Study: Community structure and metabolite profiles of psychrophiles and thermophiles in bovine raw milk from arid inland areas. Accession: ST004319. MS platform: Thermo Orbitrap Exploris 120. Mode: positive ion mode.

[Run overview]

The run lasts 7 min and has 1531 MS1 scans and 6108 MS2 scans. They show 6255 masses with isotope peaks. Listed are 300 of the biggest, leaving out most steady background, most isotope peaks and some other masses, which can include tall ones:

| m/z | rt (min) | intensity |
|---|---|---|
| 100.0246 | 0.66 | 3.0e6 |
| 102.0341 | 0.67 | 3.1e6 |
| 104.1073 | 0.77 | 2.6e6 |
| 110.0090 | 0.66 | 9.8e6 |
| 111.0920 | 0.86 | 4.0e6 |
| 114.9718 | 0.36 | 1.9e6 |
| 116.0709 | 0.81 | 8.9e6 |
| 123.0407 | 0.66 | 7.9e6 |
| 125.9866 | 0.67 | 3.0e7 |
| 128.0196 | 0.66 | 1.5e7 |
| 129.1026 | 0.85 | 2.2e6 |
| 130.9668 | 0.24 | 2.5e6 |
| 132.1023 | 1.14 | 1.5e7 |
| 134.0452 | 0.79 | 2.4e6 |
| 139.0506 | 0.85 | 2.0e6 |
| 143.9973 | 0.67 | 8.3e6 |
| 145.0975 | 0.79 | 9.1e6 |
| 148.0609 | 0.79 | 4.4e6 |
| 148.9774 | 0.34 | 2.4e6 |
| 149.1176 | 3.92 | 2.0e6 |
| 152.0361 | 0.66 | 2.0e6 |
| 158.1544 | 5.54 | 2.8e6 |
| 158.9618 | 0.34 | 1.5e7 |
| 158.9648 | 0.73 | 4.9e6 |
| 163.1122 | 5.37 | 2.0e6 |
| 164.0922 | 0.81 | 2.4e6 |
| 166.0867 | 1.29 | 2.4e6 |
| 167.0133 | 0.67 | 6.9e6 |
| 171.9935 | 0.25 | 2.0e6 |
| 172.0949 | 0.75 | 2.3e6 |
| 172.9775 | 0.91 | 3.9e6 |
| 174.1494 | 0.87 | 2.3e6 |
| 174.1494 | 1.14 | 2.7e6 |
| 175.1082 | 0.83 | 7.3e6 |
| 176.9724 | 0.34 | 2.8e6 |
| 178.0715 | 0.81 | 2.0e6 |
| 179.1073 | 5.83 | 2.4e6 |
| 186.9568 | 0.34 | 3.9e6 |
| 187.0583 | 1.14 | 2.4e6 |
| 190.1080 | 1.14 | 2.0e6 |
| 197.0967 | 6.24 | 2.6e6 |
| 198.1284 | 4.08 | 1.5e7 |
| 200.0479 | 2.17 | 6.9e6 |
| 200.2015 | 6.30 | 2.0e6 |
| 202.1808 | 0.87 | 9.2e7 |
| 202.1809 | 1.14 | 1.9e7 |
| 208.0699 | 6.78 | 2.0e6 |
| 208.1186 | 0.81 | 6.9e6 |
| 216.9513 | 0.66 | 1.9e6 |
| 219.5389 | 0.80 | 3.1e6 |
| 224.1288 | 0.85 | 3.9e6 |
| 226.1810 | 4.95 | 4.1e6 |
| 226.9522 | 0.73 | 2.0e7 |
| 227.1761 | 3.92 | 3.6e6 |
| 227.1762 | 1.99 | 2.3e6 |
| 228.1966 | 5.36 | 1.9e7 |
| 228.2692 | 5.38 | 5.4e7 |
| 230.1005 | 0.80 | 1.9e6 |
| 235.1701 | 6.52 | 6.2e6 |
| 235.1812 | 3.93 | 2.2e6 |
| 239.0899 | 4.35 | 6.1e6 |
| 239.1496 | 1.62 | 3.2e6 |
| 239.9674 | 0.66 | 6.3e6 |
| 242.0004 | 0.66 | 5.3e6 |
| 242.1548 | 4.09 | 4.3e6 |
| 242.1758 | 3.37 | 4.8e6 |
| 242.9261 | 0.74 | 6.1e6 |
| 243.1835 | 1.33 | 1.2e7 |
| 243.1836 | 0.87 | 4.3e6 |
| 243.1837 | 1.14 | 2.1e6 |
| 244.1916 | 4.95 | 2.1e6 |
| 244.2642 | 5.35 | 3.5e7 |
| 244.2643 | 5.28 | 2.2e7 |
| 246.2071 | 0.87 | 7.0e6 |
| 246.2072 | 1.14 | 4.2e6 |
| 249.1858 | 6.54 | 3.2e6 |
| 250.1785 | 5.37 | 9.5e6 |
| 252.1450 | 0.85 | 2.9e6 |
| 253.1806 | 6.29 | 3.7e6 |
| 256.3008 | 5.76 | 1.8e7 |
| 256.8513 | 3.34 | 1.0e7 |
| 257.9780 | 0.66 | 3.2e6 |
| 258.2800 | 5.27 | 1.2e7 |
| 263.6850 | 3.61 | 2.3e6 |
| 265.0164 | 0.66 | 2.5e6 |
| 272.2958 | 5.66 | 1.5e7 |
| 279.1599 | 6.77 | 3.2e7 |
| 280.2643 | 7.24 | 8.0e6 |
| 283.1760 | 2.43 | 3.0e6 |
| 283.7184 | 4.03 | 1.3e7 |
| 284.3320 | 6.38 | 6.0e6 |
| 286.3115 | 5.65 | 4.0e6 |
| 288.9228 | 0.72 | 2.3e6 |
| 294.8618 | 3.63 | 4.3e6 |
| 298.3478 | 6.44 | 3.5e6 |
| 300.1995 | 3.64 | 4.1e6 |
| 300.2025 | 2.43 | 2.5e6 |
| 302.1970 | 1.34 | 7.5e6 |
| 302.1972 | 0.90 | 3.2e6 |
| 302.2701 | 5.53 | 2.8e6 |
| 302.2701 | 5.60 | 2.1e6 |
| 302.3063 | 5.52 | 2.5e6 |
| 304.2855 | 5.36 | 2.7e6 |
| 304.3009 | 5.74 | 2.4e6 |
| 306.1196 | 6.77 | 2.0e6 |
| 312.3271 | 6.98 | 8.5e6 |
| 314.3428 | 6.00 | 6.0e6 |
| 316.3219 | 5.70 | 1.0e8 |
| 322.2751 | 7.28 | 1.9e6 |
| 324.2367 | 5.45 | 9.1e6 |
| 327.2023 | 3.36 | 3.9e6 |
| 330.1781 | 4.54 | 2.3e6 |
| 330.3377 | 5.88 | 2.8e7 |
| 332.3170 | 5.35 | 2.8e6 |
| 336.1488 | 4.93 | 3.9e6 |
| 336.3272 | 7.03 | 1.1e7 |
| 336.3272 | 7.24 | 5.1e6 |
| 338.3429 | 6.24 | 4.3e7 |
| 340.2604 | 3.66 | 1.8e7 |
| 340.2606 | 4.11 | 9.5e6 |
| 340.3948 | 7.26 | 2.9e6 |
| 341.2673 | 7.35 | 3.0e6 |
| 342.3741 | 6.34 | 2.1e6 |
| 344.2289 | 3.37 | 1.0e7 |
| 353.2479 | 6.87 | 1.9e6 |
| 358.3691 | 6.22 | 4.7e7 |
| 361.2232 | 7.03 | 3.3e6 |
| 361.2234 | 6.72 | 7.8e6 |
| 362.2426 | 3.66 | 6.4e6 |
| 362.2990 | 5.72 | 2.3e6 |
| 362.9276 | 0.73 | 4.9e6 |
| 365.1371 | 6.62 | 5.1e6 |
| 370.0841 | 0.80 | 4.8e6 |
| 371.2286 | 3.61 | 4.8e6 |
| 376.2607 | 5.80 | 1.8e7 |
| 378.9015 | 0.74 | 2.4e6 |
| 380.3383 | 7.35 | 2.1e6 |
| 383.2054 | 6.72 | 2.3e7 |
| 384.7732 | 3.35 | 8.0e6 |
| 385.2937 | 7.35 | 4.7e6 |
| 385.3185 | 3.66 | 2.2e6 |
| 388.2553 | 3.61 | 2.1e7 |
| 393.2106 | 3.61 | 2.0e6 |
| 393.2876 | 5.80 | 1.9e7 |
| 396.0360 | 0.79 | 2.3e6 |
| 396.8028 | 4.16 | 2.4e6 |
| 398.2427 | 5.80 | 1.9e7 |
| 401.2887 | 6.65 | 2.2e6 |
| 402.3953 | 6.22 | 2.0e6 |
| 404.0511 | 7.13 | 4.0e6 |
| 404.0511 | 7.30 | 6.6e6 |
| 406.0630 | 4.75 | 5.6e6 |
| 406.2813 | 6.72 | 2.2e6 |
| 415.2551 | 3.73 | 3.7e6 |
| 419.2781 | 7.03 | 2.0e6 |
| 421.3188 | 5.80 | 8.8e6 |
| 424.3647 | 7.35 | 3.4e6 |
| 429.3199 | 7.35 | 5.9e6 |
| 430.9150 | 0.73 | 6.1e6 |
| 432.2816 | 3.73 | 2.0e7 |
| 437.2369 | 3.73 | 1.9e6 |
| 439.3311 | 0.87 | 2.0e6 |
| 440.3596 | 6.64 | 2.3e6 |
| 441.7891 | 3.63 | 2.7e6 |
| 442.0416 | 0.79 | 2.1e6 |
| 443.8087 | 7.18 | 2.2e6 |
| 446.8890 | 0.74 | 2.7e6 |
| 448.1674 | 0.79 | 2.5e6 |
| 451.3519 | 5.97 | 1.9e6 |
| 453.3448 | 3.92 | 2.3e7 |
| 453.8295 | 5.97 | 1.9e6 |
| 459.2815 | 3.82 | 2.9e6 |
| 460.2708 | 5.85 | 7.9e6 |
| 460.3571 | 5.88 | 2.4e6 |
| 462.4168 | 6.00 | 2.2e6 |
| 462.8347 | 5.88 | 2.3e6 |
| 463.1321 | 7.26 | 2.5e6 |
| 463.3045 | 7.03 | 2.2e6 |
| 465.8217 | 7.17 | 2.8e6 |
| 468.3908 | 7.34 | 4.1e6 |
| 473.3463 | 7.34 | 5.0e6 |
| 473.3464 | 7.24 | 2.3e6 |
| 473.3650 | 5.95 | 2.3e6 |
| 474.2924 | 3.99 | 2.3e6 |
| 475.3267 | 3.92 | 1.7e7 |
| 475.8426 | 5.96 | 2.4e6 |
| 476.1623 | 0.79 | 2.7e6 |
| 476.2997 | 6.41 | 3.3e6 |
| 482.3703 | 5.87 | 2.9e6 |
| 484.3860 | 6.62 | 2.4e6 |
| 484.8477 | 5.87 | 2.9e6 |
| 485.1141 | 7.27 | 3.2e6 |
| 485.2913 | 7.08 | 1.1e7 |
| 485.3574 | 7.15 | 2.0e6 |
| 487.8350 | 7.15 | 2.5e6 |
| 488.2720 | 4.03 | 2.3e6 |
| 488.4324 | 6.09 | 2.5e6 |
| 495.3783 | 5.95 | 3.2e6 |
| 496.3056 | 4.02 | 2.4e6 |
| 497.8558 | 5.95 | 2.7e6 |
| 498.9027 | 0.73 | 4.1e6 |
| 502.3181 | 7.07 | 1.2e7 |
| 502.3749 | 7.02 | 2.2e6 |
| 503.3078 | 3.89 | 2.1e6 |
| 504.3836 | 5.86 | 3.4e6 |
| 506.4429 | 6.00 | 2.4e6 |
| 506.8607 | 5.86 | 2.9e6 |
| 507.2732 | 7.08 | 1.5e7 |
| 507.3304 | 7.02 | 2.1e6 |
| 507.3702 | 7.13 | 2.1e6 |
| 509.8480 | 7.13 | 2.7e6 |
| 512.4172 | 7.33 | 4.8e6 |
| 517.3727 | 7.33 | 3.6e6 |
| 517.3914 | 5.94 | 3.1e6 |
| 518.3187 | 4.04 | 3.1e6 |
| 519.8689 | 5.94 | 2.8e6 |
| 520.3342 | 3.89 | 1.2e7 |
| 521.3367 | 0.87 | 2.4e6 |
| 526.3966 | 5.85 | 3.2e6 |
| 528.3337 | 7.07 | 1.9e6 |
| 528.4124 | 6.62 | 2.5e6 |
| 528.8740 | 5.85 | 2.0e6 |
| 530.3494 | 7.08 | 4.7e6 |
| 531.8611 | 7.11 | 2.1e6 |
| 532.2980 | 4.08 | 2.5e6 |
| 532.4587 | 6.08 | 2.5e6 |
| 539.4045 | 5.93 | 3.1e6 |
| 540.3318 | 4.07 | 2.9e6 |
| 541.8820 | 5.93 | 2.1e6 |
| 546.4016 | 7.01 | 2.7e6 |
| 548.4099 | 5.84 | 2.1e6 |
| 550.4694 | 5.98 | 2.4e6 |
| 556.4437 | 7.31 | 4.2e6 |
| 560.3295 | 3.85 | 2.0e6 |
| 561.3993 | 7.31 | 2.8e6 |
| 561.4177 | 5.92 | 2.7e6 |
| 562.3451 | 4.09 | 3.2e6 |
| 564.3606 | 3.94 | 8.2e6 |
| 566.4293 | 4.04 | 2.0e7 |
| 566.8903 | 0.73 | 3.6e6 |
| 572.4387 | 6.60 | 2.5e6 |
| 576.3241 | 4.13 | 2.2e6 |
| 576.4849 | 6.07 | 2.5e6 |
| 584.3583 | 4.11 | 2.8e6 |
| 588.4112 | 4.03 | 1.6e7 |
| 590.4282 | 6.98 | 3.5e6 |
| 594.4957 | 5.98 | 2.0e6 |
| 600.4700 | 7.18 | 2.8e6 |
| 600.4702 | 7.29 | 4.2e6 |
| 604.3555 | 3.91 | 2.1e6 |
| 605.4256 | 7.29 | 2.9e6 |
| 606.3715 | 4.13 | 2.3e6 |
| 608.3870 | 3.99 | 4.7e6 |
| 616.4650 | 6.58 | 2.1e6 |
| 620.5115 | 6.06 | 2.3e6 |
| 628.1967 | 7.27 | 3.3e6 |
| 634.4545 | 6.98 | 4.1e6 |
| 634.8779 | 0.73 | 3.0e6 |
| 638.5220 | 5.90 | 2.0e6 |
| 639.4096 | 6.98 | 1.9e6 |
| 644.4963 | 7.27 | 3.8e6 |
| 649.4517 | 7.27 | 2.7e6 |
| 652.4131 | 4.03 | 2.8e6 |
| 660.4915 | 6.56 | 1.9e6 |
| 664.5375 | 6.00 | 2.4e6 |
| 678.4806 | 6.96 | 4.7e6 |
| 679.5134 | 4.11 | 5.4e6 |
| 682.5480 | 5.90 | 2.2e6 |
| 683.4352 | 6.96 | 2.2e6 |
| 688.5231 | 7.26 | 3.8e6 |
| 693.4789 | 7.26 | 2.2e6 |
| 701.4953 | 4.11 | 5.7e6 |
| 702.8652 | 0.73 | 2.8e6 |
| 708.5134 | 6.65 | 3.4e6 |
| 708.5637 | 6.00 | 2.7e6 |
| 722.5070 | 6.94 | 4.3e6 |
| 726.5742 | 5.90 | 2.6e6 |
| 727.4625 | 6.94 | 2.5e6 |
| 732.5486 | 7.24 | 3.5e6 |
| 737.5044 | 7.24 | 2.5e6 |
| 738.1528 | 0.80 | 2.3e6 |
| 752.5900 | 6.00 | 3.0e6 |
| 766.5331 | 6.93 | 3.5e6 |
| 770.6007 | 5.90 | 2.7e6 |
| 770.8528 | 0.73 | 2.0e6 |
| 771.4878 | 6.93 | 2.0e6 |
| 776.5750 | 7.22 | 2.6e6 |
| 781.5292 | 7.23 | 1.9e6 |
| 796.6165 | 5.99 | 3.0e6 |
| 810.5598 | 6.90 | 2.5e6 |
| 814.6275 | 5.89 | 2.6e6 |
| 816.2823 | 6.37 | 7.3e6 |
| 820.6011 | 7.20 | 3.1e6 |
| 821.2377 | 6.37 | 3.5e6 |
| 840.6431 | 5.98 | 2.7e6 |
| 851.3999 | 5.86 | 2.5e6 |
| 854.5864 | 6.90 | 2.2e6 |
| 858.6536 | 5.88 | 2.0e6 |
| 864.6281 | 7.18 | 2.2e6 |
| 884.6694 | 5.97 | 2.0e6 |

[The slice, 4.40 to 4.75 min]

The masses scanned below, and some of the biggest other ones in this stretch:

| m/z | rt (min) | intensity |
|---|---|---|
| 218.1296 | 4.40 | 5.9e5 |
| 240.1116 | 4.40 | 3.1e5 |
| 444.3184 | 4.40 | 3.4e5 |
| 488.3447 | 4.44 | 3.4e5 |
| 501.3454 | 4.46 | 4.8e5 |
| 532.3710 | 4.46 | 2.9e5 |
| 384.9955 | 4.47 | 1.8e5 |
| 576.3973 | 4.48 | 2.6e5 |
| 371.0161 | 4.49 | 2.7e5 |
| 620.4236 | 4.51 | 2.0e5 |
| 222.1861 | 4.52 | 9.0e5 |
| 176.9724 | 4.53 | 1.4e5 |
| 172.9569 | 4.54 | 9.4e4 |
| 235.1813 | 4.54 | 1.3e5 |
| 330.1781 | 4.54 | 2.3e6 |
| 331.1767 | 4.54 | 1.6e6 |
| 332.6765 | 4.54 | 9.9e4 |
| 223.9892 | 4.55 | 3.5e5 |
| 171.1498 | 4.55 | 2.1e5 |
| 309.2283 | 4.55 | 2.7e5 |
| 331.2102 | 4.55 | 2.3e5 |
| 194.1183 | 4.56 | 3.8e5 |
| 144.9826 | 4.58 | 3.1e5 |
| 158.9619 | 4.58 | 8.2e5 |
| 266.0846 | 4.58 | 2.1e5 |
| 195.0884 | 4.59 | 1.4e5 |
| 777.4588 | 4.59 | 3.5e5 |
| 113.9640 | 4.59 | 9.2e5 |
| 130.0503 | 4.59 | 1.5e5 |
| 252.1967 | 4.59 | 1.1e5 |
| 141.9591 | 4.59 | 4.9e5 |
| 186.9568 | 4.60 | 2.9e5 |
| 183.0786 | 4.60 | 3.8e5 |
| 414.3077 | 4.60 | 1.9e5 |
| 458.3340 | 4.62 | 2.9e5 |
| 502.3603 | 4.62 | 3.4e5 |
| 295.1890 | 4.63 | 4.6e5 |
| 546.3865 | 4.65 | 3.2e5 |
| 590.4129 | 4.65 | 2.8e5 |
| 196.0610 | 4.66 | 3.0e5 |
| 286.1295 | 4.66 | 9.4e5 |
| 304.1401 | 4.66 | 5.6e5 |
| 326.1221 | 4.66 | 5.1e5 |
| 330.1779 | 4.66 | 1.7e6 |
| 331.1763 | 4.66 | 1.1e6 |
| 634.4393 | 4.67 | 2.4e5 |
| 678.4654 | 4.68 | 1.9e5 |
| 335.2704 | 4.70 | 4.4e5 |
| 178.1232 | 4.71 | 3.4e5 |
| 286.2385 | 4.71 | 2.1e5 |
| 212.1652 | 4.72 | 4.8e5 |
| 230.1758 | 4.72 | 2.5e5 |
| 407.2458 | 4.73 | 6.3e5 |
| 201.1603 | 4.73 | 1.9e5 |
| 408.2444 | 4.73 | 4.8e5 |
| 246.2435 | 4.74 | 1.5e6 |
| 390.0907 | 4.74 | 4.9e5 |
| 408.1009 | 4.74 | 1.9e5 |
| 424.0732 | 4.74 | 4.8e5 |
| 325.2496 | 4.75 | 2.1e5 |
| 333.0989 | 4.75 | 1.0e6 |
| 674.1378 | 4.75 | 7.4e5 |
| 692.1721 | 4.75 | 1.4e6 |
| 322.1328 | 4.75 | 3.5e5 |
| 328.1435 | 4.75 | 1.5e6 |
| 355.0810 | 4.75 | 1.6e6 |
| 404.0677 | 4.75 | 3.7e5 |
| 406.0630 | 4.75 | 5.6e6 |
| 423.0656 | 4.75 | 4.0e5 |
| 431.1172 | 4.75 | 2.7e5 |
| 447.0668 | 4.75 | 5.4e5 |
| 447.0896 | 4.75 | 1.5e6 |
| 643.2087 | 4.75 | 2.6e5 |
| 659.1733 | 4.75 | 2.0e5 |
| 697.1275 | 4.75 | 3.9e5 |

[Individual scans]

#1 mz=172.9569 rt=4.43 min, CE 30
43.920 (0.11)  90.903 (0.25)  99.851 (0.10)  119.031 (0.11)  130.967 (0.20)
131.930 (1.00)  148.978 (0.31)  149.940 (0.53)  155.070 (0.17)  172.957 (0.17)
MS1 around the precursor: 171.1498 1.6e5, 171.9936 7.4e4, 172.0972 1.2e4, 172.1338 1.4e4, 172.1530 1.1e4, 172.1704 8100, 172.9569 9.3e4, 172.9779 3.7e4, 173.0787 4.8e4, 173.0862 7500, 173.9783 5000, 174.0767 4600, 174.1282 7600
Reads as inorganic or metal-containing ion. The spectrum may be mixed.

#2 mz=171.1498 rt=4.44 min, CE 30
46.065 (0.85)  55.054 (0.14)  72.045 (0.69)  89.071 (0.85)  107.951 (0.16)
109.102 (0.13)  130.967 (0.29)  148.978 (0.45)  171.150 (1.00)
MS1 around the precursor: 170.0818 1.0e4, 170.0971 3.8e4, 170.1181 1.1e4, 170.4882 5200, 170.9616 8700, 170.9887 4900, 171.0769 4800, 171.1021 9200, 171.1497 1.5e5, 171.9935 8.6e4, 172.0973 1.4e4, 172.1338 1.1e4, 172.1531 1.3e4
Likely formula C9H18N2O ([M+H]+, ion C9H19N2O+). Class: Organic carbonic acids and derivatives.
Chance of each structure for C9H18N2O [M+H]+: 3-Cyclohexyl-1,1-dimethylurea, CN(C)C(=O)NC1CCCCC1 37% | not listed 63%
Peaks: m/z 46.065 C2H8N+ | m/z 55.054 C4H7+ | m/z 72.045 C3H6NO+ loss of C6H13N | m/z 89.071 C3H9N2O+ loss of C6H10 | m/z 109.102 C8H13+ loss of CH6N2O | m/z 171.150 C9H19N2O+ precursor

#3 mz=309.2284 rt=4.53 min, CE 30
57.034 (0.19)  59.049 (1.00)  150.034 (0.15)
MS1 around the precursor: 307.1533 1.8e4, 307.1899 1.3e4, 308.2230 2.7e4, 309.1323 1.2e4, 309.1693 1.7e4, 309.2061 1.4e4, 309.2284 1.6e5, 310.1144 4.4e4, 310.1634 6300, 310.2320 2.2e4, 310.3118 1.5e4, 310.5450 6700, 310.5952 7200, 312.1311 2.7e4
Likely PPG (5), CC(O)COC(C)COC(C)COC(C)COC(C)CO or a close isomer (C15H32O6, [M+H]+).
Chance of each structure for C15H32O6 [M+H]+: PPG (5), CC(O)COC(C)COC(C)COC(C)COC(C)CO 48% | 1,2,3-Tris((1-ethoxy)ethoxy)propane, CCOC(C)OCC(COC(C)OCC)OC(C)OCC 7% | CC(O)COC(C)COCC(C)OCC(C)OCC(C)O 5% | not listed 40%
Peaks: m/z 57.034 C3H5O+ | m/z 59.049 C3H7O+

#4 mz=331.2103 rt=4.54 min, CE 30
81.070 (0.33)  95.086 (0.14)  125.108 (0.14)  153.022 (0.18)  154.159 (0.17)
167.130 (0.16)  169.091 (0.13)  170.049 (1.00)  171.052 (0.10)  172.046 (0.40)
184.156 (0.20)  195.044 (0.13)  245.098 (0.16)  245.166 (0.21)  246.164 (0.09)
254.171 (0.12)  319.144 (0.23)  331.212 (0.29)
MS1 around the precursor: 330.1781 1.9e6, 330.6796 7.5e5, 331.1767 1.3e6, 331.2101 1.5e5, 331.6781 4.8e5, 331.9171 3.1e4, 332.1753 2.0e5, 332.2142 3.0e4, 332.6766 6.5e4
Elutes with scan 3, and the two masses fit one molecule, C15H32O6, as [M+H]+ there and [M+Na]+ here. The ion is then C15H32NaO6+.

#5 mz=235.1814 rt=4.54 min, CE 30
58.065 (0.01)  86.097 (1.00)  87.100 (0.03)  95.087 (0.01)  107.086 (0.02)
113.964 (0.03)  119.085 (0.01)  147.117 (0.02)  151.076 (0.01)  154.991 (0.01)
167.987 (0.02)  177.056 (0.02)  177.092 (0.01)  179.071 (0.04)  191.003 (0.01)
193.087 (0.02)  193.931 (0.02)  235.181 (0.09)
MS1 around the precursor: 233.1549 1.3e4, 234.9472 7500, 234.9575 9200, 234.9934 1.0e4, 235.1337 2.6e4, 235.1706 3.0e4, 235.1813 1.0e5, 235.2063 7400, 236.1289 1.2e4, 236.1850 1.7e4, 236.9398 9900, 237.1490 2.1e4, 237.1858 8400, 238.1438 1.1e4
Likely formula C14H22N2O ([M+H]+, ion C14H23N2O+). Class: Benzene and substituted derivatives.
Peaks: m/z 86.097 C5H12N+ | m/z 235.181 C14H23N2O+ precursor

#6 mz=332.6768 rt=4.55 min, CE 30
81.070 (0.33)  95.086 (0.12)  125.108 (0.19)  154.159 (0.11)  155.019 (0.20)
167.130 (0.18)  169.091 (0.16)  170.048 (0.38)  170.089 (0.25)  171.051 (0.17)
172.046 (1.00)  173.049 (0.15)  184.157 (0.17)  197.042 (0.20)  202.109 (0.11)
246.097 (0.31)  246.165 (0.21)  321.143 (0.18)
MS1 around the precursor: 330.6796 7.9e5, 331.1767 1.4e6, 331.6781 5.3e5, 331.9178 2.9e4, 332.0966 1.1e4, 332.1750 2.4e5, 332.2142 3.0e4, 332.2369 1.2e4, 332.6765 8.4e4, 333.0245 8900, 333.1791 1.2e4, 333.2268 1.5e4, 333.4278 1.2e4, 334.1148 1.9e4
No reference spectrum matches. No confident formula. By mass alone: 125.108 C7H13N2+, 81.070 C6H9+. The spectrum may be mixed.

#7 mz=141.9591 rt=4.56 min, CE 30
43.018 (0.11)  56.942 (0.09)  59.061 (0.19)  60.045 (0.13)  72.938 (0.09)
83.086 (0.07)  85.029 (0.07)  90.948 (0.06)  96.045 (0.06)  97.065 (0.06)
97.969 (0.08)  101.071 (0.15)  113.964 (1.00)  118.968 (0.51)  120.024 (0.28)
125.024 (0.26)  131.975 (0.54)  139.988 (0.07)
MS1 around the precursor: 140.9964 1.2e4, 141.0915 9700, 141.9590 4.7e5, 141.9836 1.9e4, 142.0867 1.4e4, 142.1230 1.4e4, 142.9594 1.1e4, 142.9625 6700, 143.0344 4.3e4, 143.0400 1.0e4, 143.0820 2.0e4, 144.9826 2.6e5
Reads as inorganic or metal-containing ion.

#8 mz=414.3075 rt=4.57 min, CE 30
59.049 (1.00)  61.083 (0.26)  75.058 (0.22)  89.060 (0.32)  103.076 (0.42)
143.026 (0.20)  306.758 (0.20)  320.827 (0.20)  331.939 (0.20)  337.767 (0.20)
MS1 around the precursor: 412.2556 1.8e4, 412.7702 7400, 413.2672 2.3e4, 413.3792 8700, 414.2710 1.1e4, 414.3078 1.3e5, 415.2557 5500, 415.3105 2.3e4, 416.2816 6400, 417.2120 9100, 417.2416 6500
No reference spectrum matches. No confident formula. By mass alone: 103.076 C5H11O2+, 89.060 C4H9O2+, 59.049 C3H7O+. Often a marker: 89.060 (polyethylene glycol unit); isomers are possible.

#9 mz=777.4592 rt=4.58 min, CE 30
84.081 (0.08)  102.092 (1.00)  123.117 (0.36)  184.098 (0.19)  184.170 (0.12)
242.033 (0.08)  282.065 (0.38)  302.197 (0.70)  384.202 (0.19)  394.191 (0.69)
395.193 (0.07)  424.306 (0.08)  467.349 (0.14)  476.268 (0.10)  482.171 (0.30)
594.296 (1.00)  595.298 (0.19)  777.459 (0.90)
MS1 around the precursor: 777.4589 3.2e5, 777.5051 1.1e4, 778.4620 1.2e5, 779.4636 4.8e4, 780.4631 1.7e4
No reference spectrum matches. No confident formula. By mass alone: 123.117 C9H15+, 102.092 C5H12NO+, 84.081 C5H10N+.

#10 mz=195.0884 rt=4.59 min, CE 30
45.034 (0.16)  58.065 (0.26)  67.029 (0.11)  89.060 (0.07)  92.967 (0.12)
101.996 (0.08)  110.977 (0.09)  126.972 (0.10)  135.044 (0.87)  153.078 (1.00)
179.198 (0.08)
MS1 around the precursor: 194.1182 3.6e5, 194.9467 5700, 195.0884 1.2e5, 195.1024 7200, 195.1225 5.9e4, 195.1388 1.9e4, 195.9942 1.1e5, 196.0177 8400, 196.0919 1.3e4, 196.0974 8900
The ion is C8H11N4O2+.
Peaks: m/z 45.034 C2H5O+ | m/z 58.065 C3H8N+ | m/z 67.029 C3H3N2+ | m/z 153.078 C6H9N4O+ loss of C2H2O

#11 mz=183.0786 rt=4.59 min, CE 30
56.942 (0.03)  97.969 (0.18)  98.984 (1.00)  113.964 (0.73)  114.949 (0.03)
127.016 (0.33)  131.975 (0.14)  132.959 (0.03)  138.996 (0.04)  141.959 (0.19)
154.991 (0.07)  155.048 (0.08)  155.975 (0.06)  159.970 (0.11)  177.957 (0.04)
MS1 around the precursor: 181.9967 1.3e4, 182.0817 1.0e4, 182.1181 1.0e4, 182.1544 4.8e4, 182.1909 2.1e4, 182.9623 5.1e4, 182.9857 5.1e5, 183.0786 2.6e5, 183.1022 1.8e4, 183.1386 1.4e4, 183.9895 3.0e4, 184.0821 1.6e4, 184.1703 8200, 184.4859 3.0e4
Tentative composition C6H16O4P+. This scan alone may not settle the call. The spectrum may be mixed.

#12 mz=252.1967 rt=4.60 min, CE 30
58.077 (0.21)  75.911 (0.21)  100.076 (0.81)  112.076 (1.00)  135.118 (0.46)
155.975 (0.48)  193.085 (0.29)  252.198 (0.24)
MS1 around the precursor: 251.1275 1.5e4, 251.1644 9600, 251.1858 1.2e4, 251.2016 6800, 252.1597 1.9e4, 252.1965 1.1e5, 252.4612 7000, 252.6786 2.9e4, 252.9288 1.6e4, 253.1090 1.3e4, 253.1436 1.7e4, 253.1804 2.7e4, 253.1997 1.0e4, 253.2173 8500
Tentative composition C15H26NO2+.
Peaks: m/z 100.076 C5H10NO+ | m/z 112.076 C6H10NO+ | m/z 135.118 C10H15+ | m/z 252.198 C15H26NO2+ precursor

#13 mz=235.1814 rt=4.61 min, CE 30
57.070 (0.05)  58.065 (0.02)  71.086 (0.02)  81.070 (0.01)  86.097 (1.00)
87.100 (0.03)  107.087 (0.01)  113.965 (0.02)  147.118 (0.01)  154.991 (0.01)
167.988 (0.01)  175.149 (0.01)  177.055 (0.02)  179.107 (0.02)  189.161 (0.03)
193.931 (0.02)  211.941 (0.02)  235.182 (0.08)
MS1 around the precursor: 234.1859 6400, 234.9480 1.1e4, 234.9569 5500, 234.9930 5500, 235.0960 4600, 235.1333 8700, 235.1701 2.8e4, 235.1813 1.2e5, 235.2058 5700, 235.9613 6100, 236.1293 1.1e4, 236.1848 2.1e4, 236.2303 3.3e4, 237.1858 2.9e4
Likely formula C14H22N2O ([M+H]+, ion C14H23N2O+). Class: Benzene and substituted derivatives.
Peaks: m/z 57.070 C4H9+ | m/z 86.097 C5H12N+ | m/z 235.182 C14H23N2O+ precursor

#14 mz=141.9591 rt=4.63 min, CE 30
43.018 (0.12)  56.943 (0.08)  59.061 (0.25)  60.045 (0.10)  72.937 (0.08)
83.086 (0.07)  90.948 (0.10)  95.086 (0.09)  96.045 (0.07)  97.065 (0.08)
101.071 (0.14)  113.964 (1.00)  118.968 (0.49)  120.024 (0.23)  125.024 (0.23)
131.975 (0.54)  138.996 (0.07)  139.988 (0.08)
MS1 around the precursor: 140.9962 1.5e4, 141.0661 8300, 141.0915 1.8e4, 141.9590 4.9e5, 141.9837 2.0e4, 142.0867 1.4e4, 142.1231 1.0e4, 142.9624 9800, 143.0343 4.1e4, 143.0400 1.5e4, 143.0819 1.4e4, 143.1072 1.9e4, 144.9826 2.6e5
Reads as inorganic or metal-containing ion.

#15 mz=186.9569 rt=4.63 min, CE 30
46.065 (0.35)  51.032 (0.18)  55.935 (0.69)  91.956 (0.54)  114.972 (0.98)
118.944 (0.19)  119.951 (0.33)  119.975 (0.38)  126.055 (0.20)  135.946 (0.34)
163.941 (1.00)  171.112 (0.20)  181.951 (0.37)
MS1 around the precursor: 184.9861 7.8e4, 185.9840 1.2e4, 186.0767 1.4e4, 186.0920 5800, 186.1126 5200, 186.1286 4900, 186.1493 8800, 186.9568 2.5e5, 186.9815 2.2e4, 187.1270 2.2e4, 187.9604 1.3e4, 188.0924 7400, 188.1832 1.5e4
Reads as inorganic or metal-containing ion.

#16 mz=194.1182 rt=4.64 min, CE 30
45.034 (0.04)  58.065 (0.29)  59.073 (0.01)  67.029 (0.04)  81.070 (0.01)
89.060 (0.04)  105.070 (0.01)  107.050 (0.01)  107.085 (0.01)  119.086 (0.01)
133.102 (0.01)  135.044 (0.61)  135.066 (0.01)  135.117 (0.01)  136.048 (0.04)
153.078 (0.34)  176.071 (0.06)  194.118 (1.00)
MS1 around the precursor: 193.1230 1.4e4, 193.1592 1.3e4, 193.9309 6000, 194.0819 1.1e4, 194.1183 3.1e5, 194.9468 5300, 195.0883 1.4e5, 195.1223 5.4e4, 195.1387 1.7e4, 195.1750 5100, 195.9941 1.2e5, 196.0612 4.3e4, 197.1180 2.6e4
[M]+ of C11H16NO2; best candidate, uncertain: (4-carboxyphenyl)methyl-trimethylazanium, C[N+](C)(C)Cc1ccc(C(=O)O)cc1.
Chance of each structure for C11H16NO2 [M]+: (4-carboxyphenyl)methyl-trimethylazanium, C[N+](C)(C)Cc1ccc(C(=O)O)cc1 52% | (3-carboxyphenyl)methyl-trimethylazanium, C[N+](C)(C)Cc1cccc(C(=O)O)c1 6% | not listed 42%
Peaks: m/z 45.034 C2H5O+ | m/z 58.065 C3H8N+ | m/z 135.044 C8H7O2+ loss of C3H9N | m/z 194.118 C11H16NO2+ precursor

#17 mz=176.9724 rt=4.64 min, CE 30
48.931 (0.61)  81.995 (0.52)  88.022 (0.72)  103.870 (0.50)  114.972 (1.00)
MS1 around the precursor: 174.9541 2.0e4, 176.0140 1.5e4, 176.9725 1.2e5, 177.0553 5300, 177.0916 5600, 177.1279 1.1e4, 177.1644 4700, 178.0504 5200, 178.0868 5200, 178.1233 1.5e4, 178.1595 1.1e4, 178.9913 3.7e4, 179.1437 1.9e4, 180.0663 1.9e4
Reads as inorganic or metal-containing ion.

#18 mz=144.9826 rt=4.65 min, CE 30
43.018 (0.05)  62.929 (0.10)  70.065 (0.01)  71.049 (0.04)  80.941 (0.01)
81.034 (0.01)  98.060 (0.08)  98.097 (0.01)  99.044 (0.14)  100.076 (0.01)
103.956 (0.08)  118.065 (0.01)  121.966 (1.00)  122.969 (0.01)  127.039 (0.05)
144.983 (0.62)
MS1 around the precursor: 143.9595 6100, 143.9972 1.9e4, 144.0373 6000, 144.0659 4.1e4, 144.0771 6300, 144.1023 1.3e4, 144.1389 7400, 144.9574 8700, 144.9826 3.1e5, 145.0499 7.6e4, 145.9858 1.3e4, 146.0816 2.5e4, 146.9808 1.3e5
Reads as inorganic or metal-containing ion. This scan alone may not settle the call.

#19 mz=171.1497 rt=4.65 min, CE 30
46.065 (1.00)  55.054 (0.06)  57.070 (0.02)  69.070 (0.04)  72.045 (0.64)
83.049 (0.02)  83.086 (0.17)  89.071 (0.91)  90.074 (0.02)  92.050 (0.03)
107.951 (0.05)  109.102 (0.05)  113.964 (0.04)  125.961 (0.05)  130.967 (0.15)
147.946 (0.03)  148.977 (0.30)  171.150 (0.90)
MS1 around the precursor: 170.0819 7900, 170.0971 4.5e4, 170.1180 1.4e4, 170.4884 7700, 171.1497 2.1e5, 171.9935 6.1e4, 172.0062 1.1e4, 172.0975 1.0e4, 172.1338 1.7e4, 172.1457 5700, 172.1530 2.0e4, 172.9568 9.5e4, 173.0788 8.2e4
[M+H]+ of C9H18N2O, probably 3-Cyclohexyl-1,1-dimethylurea, CN(C)C(=O)NC1CCCCC1. Class: Organic carbonic acids and derivatives.
Chance of each structure for C9H18N2O [M+H]+: 3-Cyclohexyl-1,1-dimethylurea, CN(C)C(=O)NC1CCCCC1 89% | not listed 11%
Peaks: m/z 46.065 C2H8N+ | m/z 55.054 C4H7+ | m/z 69.070 C5H9+ | m/z 72.045 C3H6NO+ loss of C6H13N | m/z 83.086 C6H11+ (*C1CCCCC1) | m/z 89.071 C3H9N2O+ loss of C6H10 | m/z 109.102 C8H13+ loss of CH6N2O | m/z 171.150 C9H19N2O+ precursor

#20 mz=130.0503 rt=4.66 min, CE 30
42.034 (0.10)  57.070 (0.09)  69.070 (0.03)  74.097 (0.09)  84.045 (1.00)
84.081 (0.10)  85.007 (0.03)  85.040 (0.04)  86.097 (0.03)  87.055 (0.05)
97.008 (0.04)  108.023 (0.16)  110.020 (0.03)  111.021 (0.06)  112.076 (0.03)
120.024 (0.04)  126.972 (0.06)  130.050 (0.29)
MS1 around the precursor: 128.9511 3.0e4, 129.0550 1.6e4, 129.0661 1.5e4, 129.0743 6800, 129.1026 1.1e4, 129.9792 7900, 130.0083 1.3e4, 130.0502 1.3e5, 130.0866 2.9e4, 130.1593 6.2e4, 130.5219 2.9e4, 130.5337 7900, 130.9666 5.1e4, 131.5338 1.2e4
[M+H]+ of C5H7NO3, probably Pyroglutamic acid, O=C1CCC(C(=O)O)N1. Class: Carboxylic acids and derivatives. The spectrum may be mixed.
Chance of each structure for C5H7NO3 [M+H]+: Pyroglutamic acid, O=C1CCC(C(=O)O)N1 71% | not listed 29%
Peaks: m/z 42.034 C2H4N+ loss of C3H4O3 | m/z 84.045 C4H6NO+ loss of CH2O2 | m/z 130.050 C5H8NO3+ precursor

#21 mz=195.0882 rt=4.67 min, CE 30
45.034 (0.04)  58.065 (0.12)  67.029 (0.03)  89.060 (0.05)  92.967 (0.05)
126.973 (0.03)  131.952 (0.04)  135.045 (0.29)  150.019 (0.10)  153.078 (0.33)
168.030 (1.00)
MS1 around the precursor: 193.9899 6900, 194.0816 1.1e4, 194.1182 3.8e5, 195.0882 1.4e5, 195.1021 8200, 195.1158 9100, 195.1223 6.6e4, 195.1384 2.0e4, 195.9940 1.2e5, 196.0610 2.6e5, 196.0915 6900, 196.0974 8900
Tentative composition C8H11N4O2+.

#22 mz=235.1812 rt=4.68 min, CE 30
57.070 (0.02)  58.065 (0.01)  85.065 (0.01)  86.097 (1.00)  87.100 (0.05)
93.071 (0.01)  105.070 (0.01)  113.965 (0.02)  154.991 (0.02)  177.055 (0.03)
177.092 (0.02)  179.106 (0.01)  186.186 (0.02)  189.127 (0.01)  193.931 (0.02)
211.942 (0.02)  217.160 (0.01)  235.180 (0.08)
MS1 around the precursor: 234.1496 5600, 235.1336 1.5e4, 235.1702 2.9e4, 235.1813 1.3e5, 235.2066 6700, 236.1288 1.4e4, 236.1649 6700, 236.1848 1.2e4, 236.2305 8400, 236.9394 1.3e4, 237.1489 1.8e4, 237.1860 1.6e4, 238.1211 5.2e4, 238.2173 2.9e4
Likely formula C14H22N2O ([M+H]+, ion C14H23N2O+).
Peaks: m/z 86.097 C5H12N+ | m/z 235.180 C14H23N2O+ precursor

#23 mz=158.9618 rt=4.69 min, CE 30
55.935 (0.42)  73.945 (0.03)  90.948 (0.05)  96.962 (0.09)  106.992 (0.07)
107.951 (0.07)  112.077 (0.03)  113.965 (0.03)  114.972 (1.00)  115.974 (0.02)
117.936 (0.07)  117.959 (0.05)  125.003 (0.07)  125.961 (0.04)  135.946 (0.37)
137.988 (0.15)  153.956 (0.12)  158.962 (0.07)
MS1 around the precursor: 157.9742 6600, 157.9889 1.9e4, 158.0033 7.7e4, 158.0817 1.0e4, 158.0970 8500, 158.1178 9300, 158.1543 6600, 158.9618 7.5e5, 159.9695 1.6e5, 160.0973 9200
Reads as salt cluster ion.

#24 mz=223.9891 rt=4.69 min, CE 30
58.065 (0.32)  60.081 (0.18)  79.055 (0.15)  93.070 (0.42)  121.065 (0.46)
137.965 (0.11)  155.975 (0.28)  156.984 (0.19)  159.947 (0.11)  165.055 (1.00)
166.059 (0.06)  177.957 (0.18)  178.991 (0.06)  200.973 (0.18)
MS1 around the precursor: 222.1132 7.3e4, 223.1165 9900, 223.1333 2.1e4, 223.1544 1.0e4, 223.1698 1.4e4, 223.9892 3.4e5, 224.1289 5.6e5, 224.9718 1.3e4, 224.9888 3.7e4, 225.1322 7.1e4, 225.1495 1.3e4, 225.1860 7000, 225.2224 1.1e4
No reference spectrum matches. No confident formula. The spectrum may be mixed.

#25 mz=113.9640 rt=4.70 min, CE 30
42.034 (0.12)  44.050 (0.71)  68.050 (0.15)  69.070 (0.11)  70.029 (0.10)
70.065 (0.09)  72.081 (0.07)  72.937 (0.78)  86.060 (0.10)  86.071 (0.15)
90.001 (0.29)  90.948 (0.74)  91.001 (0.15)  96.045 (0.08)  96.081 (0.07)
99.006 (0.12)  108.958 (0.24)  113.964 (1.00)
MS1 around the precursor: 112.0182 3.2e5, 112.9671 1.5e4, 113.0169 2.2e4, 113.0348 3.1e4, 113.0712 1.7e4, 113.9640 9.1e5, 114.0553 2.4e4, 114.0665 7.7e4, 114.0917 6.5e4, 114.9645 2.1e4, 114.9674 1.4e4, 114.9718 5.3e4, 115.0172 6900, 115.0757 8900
Probably not a sample metabolite as such: iron adduct ion, FeC2H4NO+.

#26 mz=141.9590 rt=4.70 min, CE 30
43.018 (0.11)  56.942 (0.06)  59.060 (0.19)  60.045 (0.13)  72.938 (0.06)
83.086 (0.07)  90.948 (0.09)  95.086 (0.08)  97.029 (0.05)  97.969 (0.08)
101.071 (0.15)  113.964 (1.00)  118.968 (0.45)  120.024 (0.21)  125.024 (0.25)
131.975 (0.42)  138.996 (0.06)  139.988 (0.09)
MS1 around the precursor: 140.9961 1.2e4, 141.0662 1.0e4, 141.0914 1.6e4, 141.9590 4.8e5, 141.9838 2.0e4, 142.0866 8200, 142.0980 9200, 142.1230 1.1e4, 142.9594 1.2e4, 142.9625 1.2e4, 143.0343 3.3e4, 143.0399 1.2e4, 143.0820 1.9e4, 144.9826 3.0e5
Reads as inorganic or metal-containing ion.

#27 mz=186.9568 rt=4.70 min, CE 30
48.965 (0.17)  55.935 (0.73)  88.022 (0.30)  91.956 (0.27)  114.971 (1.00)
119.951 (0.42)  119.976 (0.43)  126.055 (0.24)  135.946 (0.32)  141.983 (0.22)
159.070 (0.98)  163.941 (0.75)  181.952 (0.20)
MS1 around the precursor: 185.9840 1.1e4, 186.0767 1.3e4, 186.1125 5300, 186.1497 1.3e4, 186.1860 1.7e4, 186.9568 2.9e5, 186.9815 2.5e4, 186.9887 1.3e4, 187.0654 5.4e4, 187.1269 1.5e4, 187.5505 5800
Reads as inorganic or metal-containing ion.

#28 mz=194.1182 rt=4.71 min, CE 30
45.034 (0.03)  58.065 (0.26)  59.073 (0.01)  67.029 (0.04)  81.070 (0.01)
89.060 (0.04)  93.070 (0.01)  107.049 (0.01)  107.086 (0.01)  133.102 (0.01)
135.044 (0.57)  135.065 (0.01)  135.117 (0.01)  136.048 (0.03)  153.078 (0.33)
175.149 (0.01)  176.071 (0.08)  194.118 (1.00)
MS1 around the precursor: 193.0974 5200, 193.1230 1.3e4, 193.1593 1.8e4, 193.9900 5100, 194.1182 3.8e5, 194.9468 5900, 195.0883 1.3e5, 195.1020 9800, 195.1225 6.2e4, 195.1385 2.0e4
The ion is C11H16NO2+.
Peaks: m/z 45.034 C2H5O+ | m/z 58.065 C3H8N+ | m/z 135.044 C8H7O2+ loss of C3H9N | m/z 194.118 C11H16NO2+ precursor

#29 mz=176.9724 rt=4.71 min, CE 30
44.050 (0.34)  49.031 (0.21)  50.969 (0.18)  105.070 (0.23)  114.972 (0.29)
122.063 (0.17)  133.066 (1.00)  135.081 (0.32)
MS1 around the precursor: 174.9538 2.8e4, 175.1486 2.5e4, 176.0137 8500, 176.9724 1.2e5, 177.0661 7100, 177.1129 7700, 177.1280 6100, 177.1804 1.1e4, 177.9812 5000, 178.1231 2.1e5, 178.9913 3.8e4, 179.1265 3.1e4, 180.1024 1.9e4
Reads as inorganic or metal-containing ion. This scan alone may not settle the call.

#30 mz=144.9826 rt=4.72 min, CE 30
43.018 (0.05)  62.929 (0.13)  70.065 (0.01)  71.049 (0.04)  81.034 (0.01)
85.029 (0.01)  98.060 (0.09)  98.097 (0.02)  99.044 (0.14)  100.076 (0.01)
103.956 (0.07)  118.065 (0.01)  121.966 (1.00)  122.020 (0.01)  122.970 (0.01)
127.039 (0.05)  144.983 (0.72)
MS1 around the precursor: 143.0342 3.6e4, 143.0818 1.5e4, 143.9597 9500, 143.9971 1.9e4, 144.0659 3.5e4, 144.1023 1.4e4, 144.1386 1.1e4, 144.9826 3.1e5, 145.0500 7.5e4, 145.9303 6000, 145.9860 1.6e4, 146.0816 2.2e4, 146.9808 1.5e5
Reads as inorganic or metal-containing ion. This scan alone may not settle the call.

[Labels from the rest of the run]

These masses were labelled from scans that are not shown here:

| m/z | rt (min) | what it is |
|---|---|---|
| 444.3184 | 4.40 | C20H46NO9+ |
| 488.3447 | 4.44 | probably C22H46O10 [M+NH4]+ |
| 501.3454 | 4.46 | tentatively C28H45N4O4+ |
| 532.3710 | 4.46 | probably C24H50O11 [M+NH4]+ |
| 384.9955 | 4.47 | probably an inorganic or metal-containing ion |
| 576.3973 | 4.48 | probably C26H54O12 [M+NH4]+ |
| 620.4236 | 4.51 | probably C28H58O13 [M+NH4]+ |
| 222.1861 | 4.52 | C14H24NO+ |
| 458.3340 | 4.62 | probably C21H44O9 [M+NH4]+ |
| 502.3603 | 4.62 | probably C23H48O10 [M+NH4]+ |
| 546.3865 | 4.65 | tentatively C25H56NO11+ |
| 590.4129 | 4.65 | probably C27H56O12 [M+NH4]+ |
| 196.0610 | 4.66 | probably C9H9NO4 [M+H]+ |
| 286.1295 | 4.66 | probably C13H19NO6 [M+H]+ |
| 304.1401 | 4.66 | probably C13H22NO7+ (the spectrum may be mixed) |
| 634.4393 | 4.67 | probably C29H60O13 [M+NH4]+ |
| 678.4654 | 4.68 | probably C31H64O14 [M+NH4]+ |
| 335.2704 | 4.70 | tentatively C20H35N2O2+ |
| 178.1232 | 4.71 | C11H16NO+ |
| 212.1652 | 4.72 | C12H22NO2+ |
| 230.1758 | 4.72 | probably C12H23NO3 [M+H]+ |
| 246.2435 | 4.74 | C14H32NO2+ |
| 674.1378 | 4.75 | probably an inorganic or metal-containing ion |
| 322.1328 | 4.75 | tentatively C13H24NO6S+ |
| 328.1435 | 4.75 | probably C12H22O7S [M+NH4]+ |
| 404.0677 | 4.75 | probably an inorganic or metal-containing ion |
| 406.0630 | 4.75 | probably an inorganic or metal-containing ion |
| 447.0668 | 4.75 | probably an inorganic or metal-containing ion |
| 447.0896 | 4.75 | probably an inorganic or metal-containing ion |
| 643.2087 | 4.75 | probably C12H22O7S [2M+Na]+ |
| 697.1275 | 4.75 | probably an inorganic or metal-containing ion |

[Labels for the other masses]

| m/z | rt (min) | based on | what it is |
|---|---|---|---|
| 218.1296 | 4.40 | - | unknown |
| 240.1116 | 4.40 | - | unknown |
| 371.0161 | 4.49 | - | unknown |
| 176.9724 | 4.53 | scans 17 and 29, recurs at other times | probably an inorganic or metal-containing ion (perhaps background, or a peak's tail) |
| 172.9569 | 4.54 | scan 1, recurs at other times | probably an inorganic or metal-containing ion (perhaps background, or a peak's tail) |
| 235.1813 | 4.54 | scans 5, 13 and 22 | probably C14H22N2O [M+H]+ |
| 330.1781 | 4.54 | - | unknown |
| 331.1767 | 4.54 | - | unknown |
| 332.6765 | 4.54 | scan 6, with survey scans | probably an isotope peak of 332.1750 |
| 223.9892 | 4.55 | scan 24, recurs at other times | unknown (perhaps background, or a peak's tail) |
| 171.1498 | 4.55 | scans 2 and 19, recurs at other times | likely 3-Cyclohexyl-1,1-dimethylurea, C9H18N2O [M+H]+ (perhaps background, or a peak's tail) |
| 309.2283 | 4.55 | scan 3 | likely PPG (5) or an isomer, C15H32O6 [M+H]+, usually a lab contaminant |
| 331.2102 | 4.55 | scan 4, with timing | probably [M+Na]+ of the molecule that gives 309.2283 (likely PPG (5) or an isomer), usually a lab contaminant |
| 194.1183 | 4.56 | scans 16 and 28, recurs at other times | tentatively (4-carboxyphenyl)methyl-trimethylazanium, C11H16NO2 [M]+, usually a lab contaminant (perhaps background, or a peak's tail) |
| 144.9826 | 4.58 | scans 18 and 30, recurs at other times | probably an inorganic or metal-containing ion (perhaps background, or a peak's tail) |
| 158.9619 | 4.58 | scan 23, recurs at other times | probably a salt cluster ion (perhaps background, or a peak's tail) |
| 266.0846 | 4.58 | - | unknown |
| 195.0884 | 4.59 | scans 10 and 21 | C8H11N4O2+ |
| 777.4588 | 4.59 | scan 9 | unknown |
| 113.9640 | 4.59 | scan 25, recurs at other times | probably an iron adduct ion (perhaps background, or a peak's tail) |
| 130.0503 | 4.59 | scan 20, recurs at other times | likely Pyroglutamic acid, C5H7NO3 [M+H]+ (the spectrum may be mixed) (perhaps background, or a peak's tail) |
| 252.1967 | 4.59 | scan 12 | tentatively C15H26NO2+ |
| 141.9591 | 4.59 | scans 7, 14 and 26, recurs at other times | probably an inorganic or metal-containing ion (perhaps background, or a peak's tail) |
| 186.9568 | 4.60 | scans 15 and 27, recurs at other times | probably an inorganic or metal-containing ion (perhaps background, or a peak's tail) |
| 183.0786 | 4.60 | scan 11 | tentatively C6H16O4P+ (the spectrum may be mixed) |
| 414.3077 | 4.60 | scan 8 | unknown |
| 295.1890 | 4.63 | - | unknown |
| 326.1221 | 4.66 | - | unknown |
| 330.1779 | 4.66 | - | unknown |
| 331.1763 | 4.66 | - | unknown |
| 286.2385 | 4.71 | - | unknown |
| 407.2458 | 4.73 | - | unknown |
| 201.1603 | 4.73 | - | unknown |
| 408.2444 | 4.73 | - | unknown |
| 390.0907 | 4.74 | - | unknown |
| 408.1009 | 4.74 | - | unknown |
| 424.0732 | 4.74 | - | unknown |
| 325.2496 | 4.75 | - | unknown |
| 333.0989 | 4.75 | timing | probably [M+Na]+ of the molecule that gives 328.1435 (C12H22O7S) |
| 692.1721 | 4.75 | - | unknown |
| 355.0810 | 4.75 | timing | probably [M+2Na-H]+ of the molecule that gives 328.1435 (C12H22O7S) |
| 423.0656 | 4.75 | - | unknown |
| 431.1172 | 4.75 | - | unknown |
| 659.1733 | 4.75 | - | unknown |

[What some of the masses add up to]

- At 4.55 min, 2 masses probably come from one molecule, likely PPG (5) or an isomer (C15H32O6), usually a lab contaminant: 309.2283 [M+H]+ and 331.2102 [M+Na]+.
- At 4.75 min, 3 masses probably come from one molecule, C12H22O7S: 328.1435 [M+NH4]+, 333.0989 [M+Na]+ and 355.0810 [M+2Na-H]+.